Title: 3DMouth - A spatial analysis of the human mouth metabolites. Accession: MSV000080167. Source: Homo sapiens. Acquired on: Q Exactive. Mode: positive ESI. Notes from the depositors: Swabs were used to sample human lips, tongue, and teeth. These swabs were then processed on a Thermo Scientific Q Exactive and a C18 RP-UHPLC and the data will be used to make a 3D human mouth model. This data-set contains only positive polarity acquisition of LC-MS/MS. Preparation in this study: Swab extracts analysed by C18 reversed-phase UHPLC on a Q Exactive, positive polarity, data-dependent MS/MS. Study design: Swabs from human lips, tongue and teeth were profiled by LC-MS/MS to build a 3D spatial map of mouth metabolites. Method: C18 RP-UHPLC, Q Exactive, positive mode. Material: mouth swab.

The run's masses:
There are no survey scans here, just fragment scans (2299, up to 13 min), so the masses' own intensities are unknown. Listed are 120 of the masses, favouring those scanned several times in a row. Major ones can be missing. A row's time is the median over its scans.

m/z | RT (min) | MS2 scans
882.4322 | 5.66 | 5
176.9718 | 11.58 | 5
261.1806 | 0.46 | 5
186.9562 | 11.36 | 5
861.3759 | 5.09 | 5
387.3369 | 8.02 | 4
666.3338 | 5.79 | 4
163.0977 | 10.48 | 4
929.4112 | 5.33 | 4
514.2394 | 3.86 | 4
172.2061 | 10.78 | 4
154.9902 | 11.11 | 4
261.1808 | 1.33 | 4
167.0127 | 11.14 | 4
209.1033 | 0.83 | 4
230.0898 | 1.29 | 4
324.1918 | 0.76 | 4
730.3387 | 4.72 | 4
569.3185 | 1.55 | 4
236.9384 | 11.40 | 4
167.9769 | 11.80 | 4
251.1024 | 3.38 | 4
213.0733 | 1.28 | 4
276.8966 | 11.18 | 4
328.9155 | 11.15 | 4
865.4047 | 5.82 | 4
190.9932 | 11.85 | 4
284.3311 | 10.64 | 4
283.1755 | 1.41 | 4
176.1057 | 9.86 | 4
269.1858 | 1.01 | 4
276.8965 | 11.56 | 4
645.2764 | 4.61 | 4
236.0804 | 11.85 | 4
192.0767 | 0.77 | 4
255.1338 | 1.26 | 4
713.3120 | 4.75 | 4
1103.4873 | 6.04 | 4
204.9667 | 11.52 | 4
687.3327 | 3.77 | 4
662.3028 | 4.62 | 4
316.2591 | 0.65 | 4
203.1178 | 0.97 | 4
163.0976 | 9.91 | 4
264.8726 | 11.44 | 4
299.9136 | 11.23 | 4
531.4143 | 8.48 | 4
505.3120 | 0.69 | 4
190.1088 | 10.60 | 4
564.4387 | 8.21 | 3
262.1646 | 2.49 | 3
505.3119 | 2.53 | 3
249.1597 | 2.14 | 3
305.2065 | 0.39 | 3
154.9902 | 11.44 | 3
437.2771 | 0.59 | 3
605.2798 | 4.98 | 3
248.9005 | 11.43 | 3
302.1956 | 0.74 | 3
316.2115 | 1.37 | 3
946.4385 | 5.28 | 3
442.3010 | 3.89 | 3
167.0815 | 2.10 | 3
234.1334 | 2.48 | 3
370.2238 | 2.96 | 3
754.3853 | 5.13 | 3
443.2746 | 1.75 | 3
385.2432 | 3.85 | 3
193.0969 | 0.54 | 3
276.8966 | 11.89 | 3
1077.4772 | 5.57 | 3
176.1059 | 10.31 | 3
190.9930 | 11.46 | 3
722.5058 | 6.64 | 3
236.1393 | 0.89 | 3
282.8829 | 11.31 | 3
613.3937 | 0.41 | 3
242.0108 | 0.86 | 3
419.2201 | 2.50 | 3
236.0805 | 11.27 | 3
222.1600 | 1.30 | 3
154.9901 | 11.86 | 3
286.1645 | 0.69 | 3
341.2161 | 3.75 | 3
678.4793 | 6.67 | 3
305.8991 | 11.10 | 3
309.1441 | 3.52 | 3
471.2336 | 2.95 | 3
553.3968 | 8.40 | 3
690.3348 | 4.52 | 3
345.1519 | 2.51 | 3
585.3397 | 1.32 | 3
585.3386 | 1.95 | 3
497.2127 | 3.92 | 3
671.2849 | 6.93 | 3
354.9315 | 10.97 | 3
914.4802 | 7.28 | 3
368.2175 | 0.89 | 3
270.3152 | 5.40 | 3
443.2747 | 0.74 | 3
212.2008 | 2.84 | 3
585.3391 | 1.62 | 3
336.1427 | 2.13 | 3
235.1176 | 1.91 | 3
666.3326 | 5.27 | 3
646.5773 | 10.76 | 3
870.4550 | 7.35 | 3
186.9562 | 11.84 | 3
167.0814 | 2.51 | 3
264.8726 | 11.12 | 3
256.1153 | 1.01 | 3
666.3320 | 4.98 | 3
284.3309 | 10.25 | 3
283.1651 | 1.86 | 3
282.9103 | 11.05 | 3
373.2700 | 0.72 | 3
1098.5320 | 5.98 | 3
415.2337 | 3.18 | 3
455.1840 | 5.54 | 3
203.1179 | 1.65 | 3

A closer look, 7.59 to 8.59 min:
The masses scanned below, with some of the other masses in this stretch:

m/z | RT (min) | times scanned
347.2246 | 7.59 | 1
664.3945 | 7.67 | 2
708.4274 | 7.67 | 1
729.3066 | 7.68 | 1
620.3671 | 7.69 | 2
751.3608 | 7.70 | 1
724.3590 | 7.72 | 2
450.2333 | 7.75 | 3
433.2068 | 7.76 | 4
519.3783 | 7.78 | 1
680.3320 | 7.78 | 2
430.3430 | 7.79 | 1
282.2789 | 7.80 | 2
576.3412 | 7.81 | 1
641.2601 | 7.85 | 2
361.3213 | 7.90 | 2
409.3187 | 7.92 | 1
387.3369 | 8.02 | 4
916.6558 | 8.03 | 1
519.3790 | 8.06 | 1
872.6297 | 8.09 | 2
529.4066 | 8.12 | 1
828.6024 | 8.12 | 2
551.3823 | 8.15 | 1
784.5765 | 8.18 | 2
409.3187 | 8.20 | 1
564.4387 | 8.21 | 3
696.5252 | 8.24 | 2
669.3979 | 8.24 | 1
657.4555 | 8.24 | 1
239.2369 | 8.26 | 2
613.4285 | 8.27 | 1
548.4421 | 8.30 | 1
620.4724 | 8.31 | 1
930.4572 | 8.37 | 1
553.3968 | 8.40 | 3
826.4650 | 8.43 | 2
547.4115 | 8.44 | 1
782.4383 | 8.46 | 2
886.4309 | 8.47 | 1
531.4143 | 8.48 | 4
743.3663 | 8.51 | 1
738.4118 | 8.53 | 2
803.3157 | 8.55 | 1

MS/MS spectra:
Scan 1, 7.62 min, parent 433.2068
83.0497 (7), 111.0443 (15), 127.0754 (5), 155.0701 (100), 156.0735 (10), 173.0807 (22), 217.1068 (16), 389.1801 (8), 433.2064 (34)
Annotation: [M+H]+ of C20H32O10; best candidate, uncertain: 1,4,7,14,17,20-hexaoxacyclohexacosane-8,13,21,26-tetrone, O=C1CCCCC(=O)OCCOCCOC(=O)CCCCC(=O)OCCOCCO1. Confidence 0.67. Likely class: Carboxylic acids and derivatives.
Peaks: m/z 433.2064 precursor | m/z 389.1801 C18H29O9+ | m/z 217.1068 C10H17O5+ | m/z 173.0807 C8H13O4+ | m/z 127.0754 C7H11O2+ | m/z 111.0443 C6H7O2+ | m/z 83.0497 C5H7O+
Candidates for C20H32O10 [M+H]+, with the chance of each: 1,4,7,14,17,20-hexaoxacyclohexacosane-8,13,21,26-tetrone, O=C1CCCCC(=O)OCCOCCOC(=O)CCCCC(=O)OCCOCCO1: 67% | something else: 33%

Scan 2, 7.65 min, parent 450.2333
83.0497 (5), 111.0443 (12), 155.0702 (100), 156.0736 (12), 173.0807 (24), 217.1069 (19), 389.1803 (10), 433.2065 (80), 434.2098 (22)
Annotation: [M+NH4]+ of C20H32O10, probably 1,4,7,14,17,20-hexaoxacyclohexacosane-8,13,21,26-tetrone, O=C1CCCCC(=O)OCCOCCOC(=O)CCCCC(=O)OCCOCCO1. Confidence 0.74. Likely class: Carboxylic acids and derivatives.
Peaks: m/z 433.2065 C20H33O10+ | m/z 389.1803 C18H29O9+ | m/z 217.1069 C10H17O5+ | m/z 173.0807 C8H13O4+ | m/z 111.0443 C6H7O2+ | m/z 83.0497 C5H7O+
Candidates for C20H32O10 [M+NH4]+, with the chance of each: 1,4,7,14,17,20-hexaoxacyclohexacosane-8,13,21,26-tetrone, O=C1CCCCC(=O)OCCOCCOC(=O)CCCCC(=O)OCCOCCO1: 74% | something else: 26%

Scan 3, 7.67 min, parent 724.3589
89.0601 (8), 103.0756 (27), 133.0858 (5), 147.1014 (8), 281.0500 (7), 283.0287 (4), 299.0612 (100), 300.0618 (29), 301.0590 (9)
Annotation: Likely siloxane background ion. Confidence 0.95.

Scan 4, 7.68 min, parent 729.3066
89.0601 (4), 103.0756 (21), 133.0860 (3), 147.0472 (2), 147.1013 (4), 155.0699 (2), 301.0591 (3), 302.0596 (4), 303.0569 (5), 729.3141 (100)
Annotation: Low-mass fragments fit 89.0601 C4H9O2+. Possible markers: 89.0601 (polyethylene glycol unit). Formula: undetermined. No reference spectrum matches.

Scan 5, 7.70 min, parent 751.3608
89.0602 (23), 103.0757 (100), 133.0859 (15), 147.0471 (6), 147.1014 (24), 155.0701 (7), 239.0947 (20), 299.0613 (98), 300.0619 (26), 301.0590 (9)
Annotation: Low-mass fragments fit 89.0602 C4H9O2+. Possible markers: 89.0602 (polyethylene glycol unit). Formula: undetermined. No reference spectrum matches.

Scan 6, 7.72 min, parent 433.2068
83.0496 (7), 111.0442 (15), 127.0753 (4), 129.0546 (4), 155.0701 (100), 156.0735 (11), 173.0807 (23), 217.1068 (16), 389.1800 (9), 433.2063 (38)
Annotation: [M+H]+ of C20H32O10; best candidate, uncertain: 1,4,7,14,17,20-hexaoxacyclohexacosane-8,13,21,26-tetrone, O=C1CCCCC(=O)OCCOCCOC(=O)CCCCC(=O)OCCOCCO1. Confidence 0.67. Likely class: Carboxylic acids and derivatives.
Peaks: m/z 433.2063 precursor | m/z 389.1800 C18H29O9+ | m/z 217.1068 C10H17O5+ | m/z 173.0807 C8H13O4+ | m/z 129.0546 C6H9O3+ | m/z 127.0753 C7H11O2+ | m/z 111.0442 C6H7O2+ | m/z 83.0496 C5H7O+
Candidates for C20H32O10 [M+H]+, with the chance of each: 1,4,7,14,17,20-hexaoxacyclohexacosane-8,13,21,26-tetrone, O=C1CCCCC(=O)OCCOCCOC(=O)CCCCC(=O)OCCOCCO1: 67% | something else: 33%

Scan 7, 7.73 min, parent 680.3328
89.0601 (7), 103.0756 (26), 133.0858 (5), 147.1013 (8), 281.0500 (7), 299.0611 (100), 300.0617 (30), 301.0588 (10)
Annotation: Likely siloxane background ion. Confidence 0.95.

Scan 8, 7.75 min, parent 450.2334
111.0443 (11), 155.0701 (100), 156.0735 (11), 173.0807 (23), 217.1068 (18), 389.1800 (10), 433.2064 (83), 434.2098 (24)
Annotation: [M+NH4]+ of C20H32O10, probably 1,4,7,14,17,20-hexaoxacyclohexacosane-8,13,21,26-tetrone, O=C1CCCCC(=O)OCCOCCOC(=O)CCCCC(=O)OCCOCCO1. Confidence 0.74.
Peaks: m/z 433.2064 C20H33O10+ | m/z 389.1800 C18H29O9+ | m/z 217.1068 C10H17O5+ | m/z 173.0807 C8H13O4+ | m/z 111.0443 C6H7O2+
Candidates for C20H32O10 [M+NH4]+, with the chance of each: 1,4,7,14,17,20-hexaoxacyclohexacosane-8,13,21,26-tetrone, O=C1CCCCC(=O)OCCOCCOC(=O)CCCCC(=O)OCCOCCO1: 74% | something else: 26%

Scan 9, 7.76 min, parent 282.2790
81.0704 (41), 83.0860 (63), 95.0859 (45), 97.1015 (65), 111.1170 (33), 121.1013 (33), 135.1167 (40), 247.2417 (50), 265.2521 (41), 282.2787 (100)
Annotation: Tentatively the lipid FA 18:1 amide (C18H35NO, [M+H]+). Confidence 0.52.
Peaks: m/z 282.2787 precursor | m/z 265.2521 C18H33O+ | m/z 247.2417 C18H31+ | m/z 135.1167 C10H15+ | m/z 121.1013 C9H13+ | m/z 111.1170 C8H15+ | m/z 97.1015 C7H13+ | m/z 95.0859 C7H11+ | m/z 83.0860 C6H11+ | m/z 81.0704 C6H9+

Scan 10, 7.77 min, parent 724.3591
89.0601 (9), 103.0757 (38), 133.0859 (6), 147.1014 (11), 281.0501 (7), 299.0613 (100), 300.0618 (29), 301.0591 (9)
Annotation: Likely siloxane background ion. Confidence 0.95.

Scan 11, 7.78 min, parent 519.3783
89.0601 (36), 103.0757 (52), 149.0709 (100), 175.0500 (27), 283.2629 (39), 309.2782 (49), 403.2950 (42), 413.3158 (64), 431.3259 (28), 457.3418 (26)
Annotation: Tentative composition C30H51N2O5+. This spectrum alone may not be enough to confirm it. Confidence 0.63.
Peaks: m/z 457.3418 C28H45N2O3+ | m/z 431.3259 C26H43N2O3+ | m/z 413.3158 C26H41N2O2+ | m/z 403.2950 C24H39N2O3+ | m/z 309.2782 C20H37O2+ | m/z 283.2629 C18H35O2+ | m/z 175.0500 C9H7N2O2+ | m/z 149.0709 C8H9N2O+ | m/z 103.0757 C5H11O2+

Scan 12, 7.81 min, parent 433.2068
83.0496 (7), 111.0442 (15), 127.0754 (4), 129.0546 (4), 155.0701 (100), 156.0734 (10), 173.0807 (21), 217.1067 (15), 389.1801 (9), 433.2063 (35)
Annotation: [M+H]+ of C20H32O10; best candidate, uncertain: 1,4,7,14,17,20-hexaoxacyclohexacosane-8,13,21,26-tetrone, O=C1CCCCC(=O)OCCOCCOC(=O)CCCCC(=O)OCCOCCO1. Confidence 0.67.
Peaks: m/z 433.2063 precursor | m/z 389.1801 C18H29O9+ | m/z 217.1067 C10H17O5+ | m/z 173.0807 C8H13O4+ | m/z 129.0546 C6H9O3+ | m/z 127.0754 C7H11O2+ | m/z 111.0442 C6H7O2+ | m/z 83.0496 C5H7O+
Candidates for C20H32O10 [M+H]+, with the chance of each: 1,4,7,14,17,20-hexaoxacyclohexacosane-8,13,21,26-tetrone, O=C1CCCCC(=O)OCCOCCOC(=O)CCCCC(=O)OCCOCCO1: 67% | something else: 33%

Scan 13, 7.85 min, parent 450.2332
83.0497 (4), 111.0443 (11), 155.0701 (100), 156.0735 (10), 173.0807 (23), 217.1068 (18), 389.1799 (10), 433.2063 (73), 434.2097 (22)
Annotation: [M+NH4]+ of C20H32O10, probably 1,4,7,14,17,20-hexaoxacyclohexacosane-8,13,21,26-tetrone, O=C1CCCCC(=O)OCCOCCOC(=O)CCCCC(=O)OCCOCCO1. Confidence 0.74. Likely class: Carboxylic acids and derivatives.
Peaks: m/z 433.2063 C20H33O10+ | m/z 389.1799 C18H29O9+ | m/z 217.1068 C10H17O5+ | m/z 173.0807 C8H13O4+ | m/z 111.0443 C6H7O2+ | m/z 83.0497 C5H7O+
Candidates for C20H32O10 [M+NH4]+, with the chance of each: 1,4,7,14,17,20-hexaoxacyclohexacosane-8,13,21,26-tetrone, O=C1CCCCC(=O)OCCOCCOC(=O)CCCCC(=O)OCCOCCO1: 74% | something else: 26%

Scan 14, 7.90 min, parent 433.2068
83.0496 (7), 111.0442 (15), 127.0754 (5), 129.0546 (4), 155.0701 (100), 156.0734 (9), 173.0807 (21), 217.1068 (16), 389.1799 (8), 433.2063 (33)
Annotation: [M+H]+ of C20H32O10; best candidate, uncertain: 1,4,7,14,17,20-hexaoxacyclohexacosane-8,13,21,26-tetrone, O=C1CCCCC(=O)OCCOCCOC(=O)CCCCC(=O)OCCOCCO1. Confidence 0.67. Likely class: Carboxylic acids and derivatives.
Peaks: m/z 433.2063 precursor | m/z 389.1799 C18H29O9+ | m/z 217.1068 C10H17O5+ | m/z 173.0807 C8H13O4+ | m/z 129.0546 C6H9O3+ | m/z 127.0754 C7H11O2+ | m/z 111.0442 C6H7O2+ | m/z 83.0496 C5H7O+
Candidates for C20H32O10 [M+H]+, with the chance of each: 1,4,7,14,17,20-hexaoxacyclohexacosane-8,13,21,26-tetrone, O=C1CCCCC(=O)OCCOCCOC(=O)CCCCC(=O)OCCOCCO1: 67% | something else: 33%

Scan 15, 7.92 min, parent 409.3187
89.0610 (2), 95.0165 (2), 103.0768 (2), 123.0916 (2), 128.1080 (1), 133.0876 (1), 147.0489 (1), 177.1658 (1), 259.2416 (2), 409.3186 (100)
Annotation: The ion is C25H42N2NaO+. This ion alone may not settle the call.

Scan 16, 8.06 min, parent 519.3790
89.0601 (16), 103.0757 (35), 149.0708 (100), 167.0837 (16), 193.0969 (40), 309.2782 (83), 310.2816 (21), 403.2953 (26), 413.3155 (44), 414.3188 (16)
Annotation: Low-mass fragments fit 89.0601 C4H9O2+. Possible markers: 89.0601 (polyethylene glycol unit). Formula candidates: C30H51N2O5+ 0.36. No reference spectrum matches.

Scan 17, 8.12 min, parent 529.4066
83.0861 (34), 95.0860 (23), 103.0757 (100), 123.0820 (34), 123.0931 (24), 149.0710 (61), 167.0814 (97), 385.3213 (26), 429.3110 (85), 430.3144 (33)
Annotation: Tentative composition C32H53N2O4+. Confidence 0.89.
Peaks: m/z 429.3110 C26H41N2O3+ | m/z 385.3213 C25H41N2O+ | m/z 167.0814 C8H11N2O2+ | m/z 149.0710 C8H9N2O+ | m/z 123.0931 C7H11N2+ | m/z 123.0820 C8H11O+ | m/z 103.0757 C5H11O2+ | m/z 95.0860 C7H11+ | m/z 83.0861 C6H11+

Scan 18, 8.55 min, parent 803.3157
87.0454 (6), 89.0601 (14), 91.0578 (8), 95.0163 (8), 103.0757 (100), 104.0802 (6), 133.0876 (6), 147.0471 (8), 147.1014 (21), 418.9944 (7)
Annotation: Low-mass fragments fit 89.0601 C4H9O2+, 87.0454 C4H7O2+. Formula: undetermined. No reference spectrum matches.

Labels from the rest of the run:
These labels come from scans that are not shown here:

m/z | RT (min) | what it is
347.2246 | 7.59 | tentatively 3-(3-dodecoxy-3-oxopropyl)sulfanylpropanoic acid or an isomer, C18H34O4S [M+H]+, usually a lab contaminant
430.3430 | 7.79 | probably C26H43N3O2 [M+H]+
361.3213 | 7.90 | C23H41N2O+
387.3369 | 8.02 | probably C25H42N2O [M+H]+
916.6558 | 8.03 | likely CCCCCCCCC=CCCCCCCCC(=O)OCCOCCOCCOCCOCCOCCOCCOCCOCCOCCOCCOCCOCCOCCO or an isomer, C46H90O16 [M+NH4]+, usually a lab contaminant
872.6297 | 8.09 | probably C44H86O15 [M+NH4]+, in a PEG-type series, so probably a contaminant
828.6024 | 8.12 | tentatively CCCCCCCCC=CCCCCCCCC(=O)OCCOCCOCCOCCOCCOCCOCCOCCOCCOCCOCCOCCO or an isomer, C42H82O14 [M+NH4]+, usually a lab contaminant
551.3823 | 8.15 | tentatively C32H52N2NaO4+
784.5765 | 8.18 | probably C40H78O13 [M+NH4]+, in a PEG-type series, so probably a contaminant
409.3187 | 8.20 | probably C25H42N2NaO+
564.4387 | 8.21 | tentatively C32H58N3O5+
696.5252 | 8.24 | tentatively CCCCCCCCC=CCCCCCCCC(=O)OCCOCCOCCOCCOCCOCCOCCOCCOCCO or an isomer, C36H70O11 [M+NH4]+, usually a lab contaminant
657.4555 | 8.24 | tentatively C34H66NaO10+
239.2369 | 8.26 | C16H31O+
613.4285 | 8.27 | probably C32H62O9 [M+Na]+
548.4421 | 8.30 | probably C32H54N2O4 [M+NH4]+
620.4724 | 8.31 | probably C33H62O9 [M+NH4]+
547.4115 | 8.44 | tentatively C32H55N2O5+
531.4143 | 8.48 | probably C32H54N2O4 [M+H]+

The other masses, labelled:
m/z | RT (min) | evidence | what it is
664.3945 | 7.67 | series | likely a PEG-type polymer or detergent, one of a series 44.026 Da apart in neutral mass
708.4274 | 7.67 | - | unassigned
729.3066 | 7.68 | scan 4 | unassigned
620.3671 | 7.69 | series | likely a PEG-type polymer or detergent, one of a series 44.026 Da apart in neutral mass
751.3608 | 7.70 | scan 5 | unassigned
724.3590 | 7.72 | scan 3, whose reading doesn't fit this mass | likely a PEG-type polymer or detergent, one of a series 44.026 Da apart in neutral mass
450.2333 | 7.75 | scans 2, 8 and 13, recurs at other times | likely 1,4,7,14,17,20-hexaoxacyclohexacosane-8,13,21,26-tetrone, C20H32O10 [M+NH4]+, usually a lab contaminant (perhaps background, or a peak's tail)
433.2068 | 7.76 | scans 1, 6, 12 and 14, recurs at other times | tentatively 1,4,7,14,17,20-hexaoxacyclohexacosane-8,13,21,26-tetrone, C20H32O10 [M+H]+, usually a lab contaminant (perhaps background, or a peak's tail)
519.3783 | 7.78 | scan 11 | tentatively C30H51N2O5+
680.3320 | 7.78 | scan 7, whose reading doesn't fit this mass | likely a PEG-type polymer or detergent, one of a series 44.026 Da apart in neutral mass
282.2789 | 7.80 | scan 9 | tentatively FA 18:1 amide, C18H35NO [M+H]+, usually a lab contaminant
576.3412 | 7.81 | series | likely a PEG-type polymer or detergent, one of a series 44.026 Da apart in neutral mass
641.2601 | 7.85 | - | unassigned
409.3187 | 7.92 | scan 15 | probably C25H42N2NaO+
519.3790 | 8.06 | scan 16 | unassigned
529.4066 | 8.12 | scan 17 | tentatively C32H53N2O4+
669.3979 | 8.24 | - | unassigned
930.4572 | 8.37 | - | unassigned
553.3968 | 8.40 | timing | probably [M+Na]+ of the molecule that gives 531.4143 (C32H54N2O4)
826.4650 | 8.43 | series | likely a PEG-type polymer or detergent, one of a series 44.026 Da apart in neutral mass
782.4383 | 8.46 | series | likely a PEG-type polymer or detergent, one of a series 44.026 Da apart in neutral mass
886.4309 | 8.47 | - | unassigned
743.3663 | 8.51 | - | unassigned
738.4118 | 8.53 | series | likely a PEG-type polymer or detergent, one of a series 44.026 Da apart in neutral mass
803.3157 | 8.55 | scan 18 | unassigned

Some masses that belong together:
- At 8.48 min, 2 masses probably come from one molecule, C32H54N2O4: 531.4143 [M+H]+ and 553.3968 [M+Na]+.